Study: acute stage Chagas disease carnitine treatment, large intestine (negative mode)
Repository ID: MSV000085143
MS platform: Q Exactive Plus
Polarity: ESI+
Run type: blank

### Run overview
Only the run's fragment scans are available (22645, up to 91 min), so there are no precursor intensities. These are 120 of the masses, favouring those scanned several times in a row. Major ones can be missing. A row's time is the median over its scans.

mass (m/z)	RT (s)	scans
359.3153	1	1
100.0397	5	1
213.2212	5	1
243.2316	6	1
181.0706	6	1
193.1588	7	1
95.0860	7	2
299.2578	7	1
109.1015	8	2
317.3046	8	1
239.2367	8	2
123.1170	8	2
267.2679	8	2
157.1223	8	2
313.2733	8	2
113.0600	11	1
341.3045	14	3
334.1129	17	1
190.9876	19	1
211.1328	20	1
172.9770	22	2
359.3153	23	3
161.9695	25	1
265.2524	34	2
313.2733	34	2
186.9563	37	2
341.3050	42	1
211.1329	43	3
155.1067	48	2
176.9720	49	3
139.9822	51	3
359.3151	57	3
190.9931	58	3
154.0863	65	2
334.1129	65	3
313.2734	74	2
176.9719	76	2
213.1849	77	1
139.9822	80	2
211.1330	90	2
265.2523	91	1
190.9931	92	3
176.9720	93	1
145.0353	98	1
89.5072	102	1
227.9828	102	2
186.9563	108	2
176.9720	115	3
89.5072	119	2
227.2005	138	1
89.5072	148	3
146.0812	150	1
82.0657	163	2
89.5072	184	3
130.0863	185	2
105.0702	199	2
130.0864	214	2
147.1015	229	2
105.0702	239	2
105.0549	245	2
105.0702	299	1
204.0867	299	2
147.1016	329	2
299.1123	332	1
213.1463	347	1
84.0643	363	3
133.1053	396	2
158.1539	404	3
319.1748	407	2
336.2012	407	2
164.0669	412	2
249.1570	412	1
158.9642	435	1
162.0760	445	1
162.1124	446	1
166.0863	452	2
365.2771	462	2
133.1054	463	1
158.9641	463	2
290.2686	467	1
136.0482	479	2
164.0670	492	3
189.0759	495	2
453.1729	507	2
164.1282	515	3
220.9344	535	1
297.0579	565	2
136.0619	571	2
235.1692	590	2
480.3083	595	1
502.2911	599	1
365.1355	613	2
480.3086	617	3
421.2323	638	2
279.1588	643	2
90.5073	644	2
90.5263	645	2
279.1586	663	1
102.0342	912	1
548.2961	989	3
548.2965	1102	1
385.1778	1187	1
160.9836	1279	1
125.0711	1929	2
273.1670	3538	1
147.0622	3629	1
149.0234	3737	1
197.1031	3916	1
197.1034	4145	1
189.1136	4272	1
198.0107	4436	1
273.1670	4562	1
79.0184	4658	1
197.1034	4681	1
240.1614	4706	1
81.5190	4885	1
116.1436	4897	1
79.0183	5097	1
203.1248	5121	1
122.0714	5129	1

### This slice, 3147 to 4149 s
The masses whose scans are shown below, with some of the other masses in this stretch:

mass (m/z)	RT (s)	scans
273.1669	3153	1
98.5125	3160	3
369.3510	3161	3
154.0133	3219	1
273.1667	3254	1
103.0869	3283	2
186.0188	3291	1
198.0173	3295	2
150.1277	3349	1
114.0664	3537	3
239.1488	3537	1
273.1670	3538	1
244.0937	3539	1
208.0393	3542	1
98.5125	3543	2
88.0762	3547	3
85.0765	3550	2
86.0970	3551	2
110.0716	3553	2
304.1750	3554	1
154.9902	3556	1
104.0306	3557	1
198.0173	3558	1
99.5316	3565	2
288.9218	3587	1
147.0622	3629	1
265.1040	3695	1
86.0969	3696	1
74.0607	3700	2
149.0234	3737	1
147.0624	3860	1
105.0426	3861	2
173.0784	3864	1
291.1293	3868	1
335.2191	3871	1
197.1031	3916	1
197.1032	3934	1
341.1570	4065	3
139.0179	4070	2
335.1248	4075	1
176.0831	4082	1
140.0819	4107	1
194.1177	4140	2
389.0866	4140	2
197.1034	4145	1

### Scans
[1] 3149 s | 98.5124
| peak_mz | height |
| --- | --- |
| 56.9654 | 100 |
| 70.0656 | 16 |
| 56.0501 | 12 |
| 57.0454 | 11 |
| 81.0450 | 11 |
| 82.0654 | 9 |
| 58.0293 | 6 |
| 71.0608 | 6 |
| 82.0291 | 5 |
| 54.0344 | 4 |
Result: No annotation.

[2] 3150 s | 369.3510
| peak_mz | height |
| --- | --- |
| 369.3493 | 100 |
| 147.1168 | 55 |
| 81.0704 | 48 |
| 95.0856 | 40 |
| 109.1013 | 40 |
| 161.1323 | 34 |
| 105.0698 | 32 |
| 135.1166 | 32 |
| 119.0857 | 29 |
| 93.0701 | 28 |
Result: Low-mass fragments fit 161.1323 C12H17+, 147.1168 C11H15+, 135.1166 C10H15+, 119.0857 C9H11+, 109.1013 C8H13+, 105.0698 C8H9+, 95.0856 C7H11+, 93.0701 C7H9+, 81.0704 C6H9+.

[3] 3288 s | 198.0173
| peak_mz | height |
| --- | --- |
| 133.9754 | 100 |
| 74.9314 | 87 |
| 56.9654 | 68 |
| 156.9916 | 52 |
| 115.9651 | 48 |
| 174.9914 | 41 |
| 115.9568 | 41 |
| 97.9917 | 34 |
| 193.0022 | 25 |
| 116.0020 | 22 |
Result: Reads as calcium adduct ion (CaC5H11O4Na+).

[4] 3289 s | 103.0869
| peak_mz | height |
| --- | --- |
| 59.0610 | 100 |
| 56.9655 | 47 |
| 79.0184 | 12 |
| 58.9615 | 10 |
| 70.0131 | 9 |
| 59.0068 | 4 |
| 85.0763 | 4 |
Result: Tentative composition C4H11N2O+. This ion alone may not settle the call.
Peak assignments:
59.0610 C2H7N2+ (C2H4O lost)
85.0763 C4H9N2+ (H2O lost)

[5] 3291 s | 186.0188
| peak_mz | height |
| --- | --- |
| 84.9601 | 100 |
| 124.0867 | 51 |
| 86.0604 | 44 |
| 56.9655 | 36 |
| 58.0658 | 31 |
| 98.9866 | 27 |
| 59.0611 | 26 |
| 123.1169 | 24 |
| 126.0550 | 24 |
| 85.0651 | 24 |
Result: No annotation.

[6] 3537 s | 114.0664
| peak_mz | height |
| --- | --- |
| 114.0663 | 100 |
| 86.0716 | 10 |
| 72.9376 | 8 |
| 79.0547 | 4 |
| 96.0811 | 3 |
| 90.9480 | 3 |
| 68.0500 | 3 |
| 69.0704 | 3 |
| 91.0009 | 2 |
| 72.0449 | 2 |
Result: [M+H]+ of C4H7N3O; a weak lead is Creatinine, CN1CC(=O)NC1=N or something close to it.

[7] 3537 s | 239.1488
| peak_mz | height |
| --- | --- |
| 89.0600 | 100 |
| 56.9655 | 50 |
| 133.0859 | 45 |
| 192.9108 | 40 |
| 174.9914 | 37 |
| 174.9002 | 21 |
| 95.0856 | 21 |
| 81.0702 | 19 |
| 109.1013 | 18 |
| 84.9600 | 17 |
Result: [M+H]+ of C10H22O6; a weak lead is pentaethylene glycol, OCCOCCOCCOCCOCCO or something close to it.
Peak assignments:
81.0702 C6H9+
89.0600 C4H9O2+
95.0856 C7H11+
109.1013 C8H13+
133.0859 C6H13O3+
Structure candidates for C10H22O6 [M+H]+, most likely first:
pentaethylene glycol, OCCOCCOCCOCCOCCO 32%
other 68%

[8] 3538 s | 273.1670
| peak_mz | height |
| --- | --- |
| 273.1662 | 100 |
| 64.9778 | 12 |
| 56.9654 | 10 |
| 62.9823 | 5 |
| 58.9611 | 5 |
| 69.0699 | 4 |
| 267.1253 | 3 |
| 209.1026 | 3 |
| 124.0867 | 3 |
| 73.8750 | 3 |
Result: Low-mass fragments fit 124.0867 C6H10N3+, 69.0699 C5H9+.

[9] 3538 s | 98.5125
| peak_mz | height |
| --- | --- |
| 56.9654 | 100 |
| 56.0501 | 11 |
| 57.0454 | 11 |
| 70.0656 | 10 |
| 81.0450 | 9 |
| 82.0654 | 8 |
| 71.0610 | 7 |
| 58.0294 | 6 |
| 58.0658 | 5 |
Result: Unassigned.

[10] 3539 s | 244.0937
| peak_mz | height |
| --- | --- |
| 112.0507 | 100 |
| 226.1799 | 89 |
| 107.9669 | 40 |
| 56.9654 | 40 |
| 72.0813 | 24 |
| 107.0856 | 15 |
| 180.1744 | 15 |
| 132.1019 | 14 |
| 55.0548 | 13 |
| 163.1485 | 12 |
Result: Tentative composition C12H15NNaO3+. This ion alone may not settle the call. Much of the strong signal is not assigned to this ion.

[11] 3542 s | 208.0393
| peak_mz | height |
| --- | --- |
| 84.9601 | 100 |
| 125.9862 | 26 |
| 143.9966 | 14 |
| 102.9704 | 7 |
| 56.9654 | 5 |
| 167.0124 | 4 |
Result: Likely inorganic or metal-containing ion.

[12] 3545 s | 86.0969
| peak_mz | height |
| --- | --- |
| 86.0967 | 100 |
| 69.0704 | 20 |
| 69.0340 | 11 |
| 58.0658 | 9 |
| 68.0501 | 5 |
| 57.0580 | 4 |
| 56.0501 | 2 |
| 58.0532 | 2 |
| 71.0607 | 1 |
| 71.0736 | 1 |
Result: Mass differences fit NH3 to 69.0704, C2H4 to 58.0658. Low-mass fragments fit 69.0704 C5H9+.

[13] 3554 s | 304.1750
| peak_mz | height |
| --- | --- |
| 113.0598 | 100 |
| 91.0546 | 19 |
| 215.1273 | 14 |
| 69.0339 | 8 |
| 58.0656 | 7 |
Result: [M+NH4]+ of C14H22O6, probably C=C(C)C(=O)OCCOCCOCCOC(=O)C(=C)C. Likely class: Carboxylic acids and derivatives.
Peak assignments:
69.0339 C4H5O+ (piece *C(=O)C(=C)C)
91.0546 C7H7+
113.0598 C6H9O2+ (piece *CCOC(=O)C(=C)C)
215.1273 C11H19O4+ (C3H7NO2 lost)
Structure candidates for C14H22O6 [M+NH4]+, most likely first:
C=C(C)C(=O)OCCOCCOCCOC(=O)C(=C)C 74%
other 26%

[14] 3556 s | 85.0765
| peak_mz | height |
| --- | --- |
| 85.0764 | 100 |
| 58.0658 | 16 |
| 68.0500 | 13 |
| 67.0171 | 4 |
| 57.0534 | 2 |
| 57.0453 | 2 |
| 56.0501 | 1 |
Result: Mass differences fit NH3 to 68.0500, HCN to 58.0658, C2H4 to 57.0453.

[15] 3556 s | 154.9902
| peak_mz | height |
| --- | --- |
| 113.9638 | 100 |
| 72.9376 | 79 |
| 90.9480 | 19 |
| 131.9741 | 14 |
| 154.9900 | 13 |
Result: Likely inorganic or metal-containing ion.

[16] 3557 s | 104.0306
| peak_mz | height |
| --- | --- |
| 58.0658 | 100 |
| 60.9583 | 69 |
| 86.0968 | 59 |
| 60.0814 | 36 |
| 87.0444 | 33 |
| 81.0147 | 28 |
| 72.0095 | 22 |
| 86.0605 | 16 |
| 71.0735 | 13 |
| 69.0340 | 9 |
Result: Unknown.

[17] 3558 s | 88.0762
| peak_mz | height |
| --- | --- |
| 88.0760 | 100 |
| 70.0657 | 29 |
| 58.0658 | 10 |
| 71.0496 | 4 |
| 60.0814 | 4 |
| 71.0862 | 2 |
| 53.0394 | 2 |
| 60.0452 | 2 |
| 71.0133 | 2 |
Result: C4H10NO+; most likely C4H9NO as [M+H]+. No structure assigned.
Peak assignments:
53.0394 C4H5+ (H2O + NH3 lost)
58.0658 C3H8N+ (CH2O lost)
60.0452 C2H6NO+ (C2H4 lost)
60.0814 C3H10N+ (CO lost)
70.0657 C4H8N+ (H2O lost)
71.0496 C4H7O+ (NH3 lost)
88.0760 precursor
Structure candidates for C4H9NO [M+H]+, most likely first:
2-methylazetidin-2-ol, CC1(O)CCN1 7%
3-aminobut-3-en-2-ol, C=C(N)C(C)O 5%
1-imino-2-methylpropan-2-ol, CC(C)(O)C=N 3%
other 85%

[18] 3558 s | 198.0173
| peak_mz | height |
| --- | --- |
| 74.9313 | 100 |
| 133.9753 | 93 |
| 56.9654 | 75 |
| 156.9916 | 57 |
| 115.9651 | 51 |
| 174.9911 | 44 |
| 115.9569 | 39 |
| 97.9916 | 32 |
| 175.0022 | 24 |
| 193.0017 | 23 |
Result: Reads as calcium adduct ion (CaC5H11O4Na+).

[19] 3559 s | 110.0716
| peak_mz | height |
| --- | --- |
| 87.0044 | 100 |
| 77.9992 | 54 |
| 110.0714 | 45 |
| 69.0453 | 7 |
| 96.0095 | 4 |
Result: C5H8N3+; most likely C5H7N3 as [M+H]+. No structure assigned. Much of the strong signal is not assigned to this ion.

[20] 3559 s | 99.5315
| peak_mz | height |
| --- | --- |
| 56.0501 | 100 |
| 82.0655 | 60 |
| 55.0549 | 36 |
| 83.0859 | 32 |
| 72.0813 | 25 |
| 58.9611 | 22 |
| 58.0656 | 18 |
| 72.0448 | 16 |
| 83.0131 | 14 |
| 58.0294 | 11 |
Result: Not annotated.

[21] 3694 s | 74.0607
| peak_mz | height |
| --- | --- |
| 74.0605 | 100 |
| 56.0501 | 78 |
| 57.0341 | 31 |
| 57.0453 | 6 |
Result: Tentative composition C3H8NO+.
Peak assignments:
56.0501 C3H6N+ (H2O lost)
57.0341 C3H5O+ (NH3 lost)
74.0605 precursor
Structure candidates for C3H7NO [M+H]+, most likely first:
2-aminoprop-2-en-1-ol, C=C(N)CO 15%
N-Methylacetamide, CNC(C)=O 11%
Propanamide, CCC(N)=O 9%
3-aminoprop-2-en-1-ol, NC=CCO 8%
Aminoacetone, CC(=O)CN 7%
other 50%

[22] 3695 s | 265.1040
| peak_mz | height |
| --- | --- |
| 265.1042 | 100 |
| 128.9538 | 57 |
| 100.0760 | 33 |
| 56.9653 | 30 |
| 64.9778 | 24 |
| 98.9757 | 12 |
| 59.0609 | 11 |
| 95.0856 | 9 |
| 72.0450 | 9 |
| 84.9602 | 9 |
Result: Low-mass fragments fit 100.0760 C5H10NO+, 95.0856 C7H11+.

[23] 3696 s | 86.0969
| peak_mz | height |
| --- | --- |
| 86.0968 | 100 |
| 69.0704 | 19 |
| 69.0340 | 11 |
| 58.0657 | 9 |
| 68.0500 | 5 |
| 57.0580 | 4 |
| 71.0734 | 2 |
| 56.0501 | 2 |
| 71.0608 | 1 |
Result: Mass differences fit NH3 to 69.0704, C2H4 to 58.0657.

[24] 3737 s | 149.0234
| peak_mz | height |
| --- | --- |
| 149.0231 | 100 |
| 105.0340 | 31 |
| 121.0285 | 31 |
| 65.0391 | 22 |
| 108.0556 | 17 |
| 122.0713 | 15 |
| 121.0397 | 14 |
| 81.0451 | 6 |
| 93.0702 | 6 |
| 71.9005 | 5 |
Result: The ion is C8H5O3+.
Peak assignments:
65.0391 C5H5+ (C3O3 lost)
105.0340 C7H5O+ (CO2 lost)
121.0285 C7H5O2+ (CO lost)
149.0231 precursor

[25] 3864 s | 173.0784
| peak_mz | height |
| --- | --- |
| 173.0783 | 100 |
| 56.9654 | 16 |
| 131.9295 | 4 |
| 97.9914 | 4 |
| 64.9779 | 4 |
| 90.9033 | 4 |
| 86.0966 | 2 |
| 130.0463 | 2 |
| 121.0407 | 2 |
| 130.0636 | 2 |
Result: Unassigned.

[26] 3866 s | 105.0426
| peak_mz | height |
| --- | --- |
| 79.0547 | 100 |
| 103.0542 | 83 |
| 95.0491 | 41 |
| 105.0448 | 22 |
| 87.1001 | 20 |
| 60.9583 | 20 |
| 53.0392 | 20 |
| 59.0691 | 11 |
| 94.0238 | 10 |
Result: No annotation.

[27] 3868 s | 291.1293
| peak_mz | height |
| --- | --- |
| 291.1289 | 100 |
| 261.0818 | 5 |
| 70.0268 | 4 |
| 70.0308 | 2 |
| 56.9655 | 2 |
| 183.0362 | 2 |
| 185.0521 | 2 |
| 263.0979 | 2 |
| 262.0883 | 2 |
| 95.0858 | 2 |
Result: The ion is C20H20P+.

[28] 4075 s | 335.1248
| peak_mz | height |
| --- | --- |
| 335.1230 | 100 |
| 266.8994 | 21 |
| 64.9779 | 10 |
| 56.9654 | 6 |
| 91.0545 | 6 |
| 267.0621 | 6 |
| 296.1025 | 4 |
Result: Mass differences fit C5H8 to 267.0621. Low-mass fragments fit 91.0545 C7H7+. Possible markers: 91.0545 (benzyl or tropylium).

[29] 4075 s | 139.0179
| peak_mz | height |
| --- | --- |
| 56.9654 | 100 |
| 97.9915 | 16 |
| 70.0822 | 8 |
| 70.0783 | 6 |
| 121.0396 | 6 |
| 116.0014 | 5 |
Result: Reads as calcium adduct ion (CaC4H7N2O+).

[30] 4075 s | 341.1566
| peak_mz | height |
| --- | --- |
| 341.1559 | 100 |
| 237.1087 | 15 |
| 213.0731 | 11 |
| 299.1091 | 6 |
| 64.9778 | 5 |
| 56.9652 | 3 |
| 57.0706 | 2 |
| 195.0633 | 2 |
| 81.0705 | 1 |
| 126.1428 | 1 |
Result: C15H26NaO7+; most likely C15H26O7 as [M+Na]+. No structure assigned.

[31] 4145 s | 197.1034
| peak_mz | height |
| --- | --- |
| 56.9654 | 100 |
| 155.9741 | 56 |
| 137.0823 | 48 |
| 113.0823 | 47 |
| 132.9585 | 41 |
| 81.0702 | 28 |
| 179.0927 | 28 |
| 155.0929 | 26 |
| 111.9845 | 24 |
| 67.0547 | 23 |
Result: Tentative composition C8H13N4O2+. The call may need more than this one scan. Much of the strong signal is not assigned to this ion.

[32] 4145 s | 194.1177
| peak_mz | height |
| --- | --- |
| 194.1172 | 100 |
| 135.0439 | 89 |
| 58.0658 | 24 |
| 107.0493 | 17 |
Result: [M]+ of C11H16NO2; best candidate, uncertain: (4-carboxyphenyl)methyl-trimethylazanium, C[N+](C)(C)Cc1ccc(C(=O)O)cc1.
Peak assignments:
58.0658 C3H8N+
107.0493 C7H7O+ (C4H9NO lost)
135.0439 C8H7O2+ (C3H9N lost)
194.1172 precursor
Structure candidates for C11H16NO2 [M]+, most likely first:
(4-carboxyphenyl)methyl-trimethylazanium, C[N+](C)(C)Cc1ccc(C(=O)O)cc1 58%
(3-carboxyphenyl)methyl-trimethylazanium, C[N+](C)(C)Cc1cccc(C(=O)O)c1 6%
other 36%

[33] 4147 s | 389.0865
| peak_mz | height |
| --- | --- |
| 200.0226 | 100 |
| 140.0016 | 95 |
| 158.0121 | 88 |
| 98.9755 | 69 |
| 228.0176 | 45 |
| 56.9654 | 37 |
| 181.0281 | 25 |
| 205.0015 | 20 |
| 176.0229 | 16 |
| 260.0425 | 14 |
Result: Reads as calcium adduct ion (CaC13H21N2O9+).

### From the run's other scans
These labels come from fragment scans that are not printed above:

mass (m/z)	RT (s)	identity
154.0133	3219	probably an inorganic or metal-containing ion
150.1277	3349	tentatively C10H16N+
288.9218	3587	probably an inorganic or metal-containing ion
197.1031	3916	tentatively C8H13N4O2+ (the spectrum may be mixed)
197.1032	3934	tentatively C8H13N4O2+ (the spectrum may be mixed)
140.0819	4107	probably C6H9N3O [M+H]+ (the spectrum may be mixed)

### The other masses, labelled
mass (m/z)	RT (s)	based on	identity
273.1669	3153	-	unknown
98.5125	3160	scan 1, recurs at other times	unknown (perhaps background, or a peak's tail)
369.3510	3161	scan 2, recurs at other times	unknown (perhaps background, or a peak's tail)
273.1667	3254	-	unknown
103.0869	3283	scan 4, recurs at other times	tentatively C4H11N2O+ (perhaps background, or a peak's tail)
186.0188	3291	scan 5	unknown
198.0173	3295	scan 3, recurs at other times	probably a calcium adduct ion (perhaps background, or a peak's tail)
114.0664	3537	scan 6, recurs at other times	tentatively Creatinine or an isomer, C4H7N3O [M+H]+ (perhaps background, or a peak's tail)
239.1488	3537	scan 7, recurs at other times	tentatively pentaethylene glycol or an isomer, C10H22O6 [M+H]+, usually a lab contaminant (perhaps background, or a peak's tail)
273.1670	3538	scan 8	unknown
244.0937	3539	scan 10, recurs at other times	tentatively C12H15NNaO3+ (the spectrum may be mixed) (perhaps background, or a peak's tail)
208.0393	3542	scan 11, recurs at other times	probably an inorganic or metal-containing ion (perhaps background, or a peak's tail)
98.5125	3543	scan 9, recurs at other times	unknown (perhaps background, or a peak's tail)
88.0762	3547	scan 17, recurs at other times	probably C4H9NO [M+H]+ (perhaps background, or a peak's tail)
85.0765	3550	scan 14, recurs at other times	unknown (perhaps background, or a peak's tail)
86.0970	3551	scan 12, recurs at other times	unknown (perhaps background, or a peak's tail)
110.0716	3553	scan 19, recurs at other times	probably C5H7N3 [M+H]+ (the spectrum may be mixed) (perhaps background, or a peak's tail)
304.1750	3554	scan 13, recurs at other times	likely C=C(C)C(=O)OCCOCCOCCOC(=O)C(=C)C, C14H22O6 [M+NH4]+, usually a lab contaminant (perhaps background, or a peak's tail)
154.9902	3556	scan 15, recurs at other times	probably an inorganic or metal-containing ion (perhaps background, or a peak's tail)
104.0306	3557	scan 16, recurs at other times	unknown (perhaps background, or a peak's tail)
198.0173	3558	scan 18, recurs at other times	probably a calcium adduct ion (perhaps background, or a peak's tail)
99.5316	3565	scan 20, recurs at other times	unknown (perhaps background, or a peak's tail)
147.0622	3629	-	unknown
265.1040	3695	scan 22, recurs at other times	unknown (perhaps background, or a peak's tail)
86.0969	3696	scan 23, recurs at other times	unknown (perhaps background, or a peak's tail)
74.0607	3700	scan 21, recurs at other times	tentatively C3H8NO+ (perhaps background, or a peak's tail)
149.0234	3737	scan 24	C8H5O3+
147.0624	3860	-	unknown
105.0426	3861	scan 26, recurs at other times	unknown (perhaps background, or a peak's tail)
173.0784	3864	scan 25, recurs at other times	unknown (perhaps background, or a peak's tail)
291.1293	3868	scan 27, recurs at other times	probably C20H20P+ (perhaps background, or a peak's tail)
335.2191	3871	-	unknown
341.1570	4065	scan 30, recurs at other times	probably C15H26O7 [M+Na]+ (perhaps background, or a peak's tail)
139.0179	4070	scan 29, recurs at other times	probably a calcium adduct ion (perhaps background, or a peak's tail)
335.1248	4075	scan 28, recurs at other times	unknown (perhaps background, or a peak's tail)
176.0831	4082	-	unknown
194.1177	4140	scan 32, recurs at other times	tentatively (4-carboxyphenyl)methyl-trimethylazanium, C11H16NO2 [M]+, usually a lab contaminant (perhaps background, or a peak's tail)
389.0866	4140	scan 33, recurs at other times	probably a calcium adduct ion (perhaps background, or a peak's tail)
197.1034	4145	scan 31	tentatively C8H13N4O2+ (the spectrum may be mixed)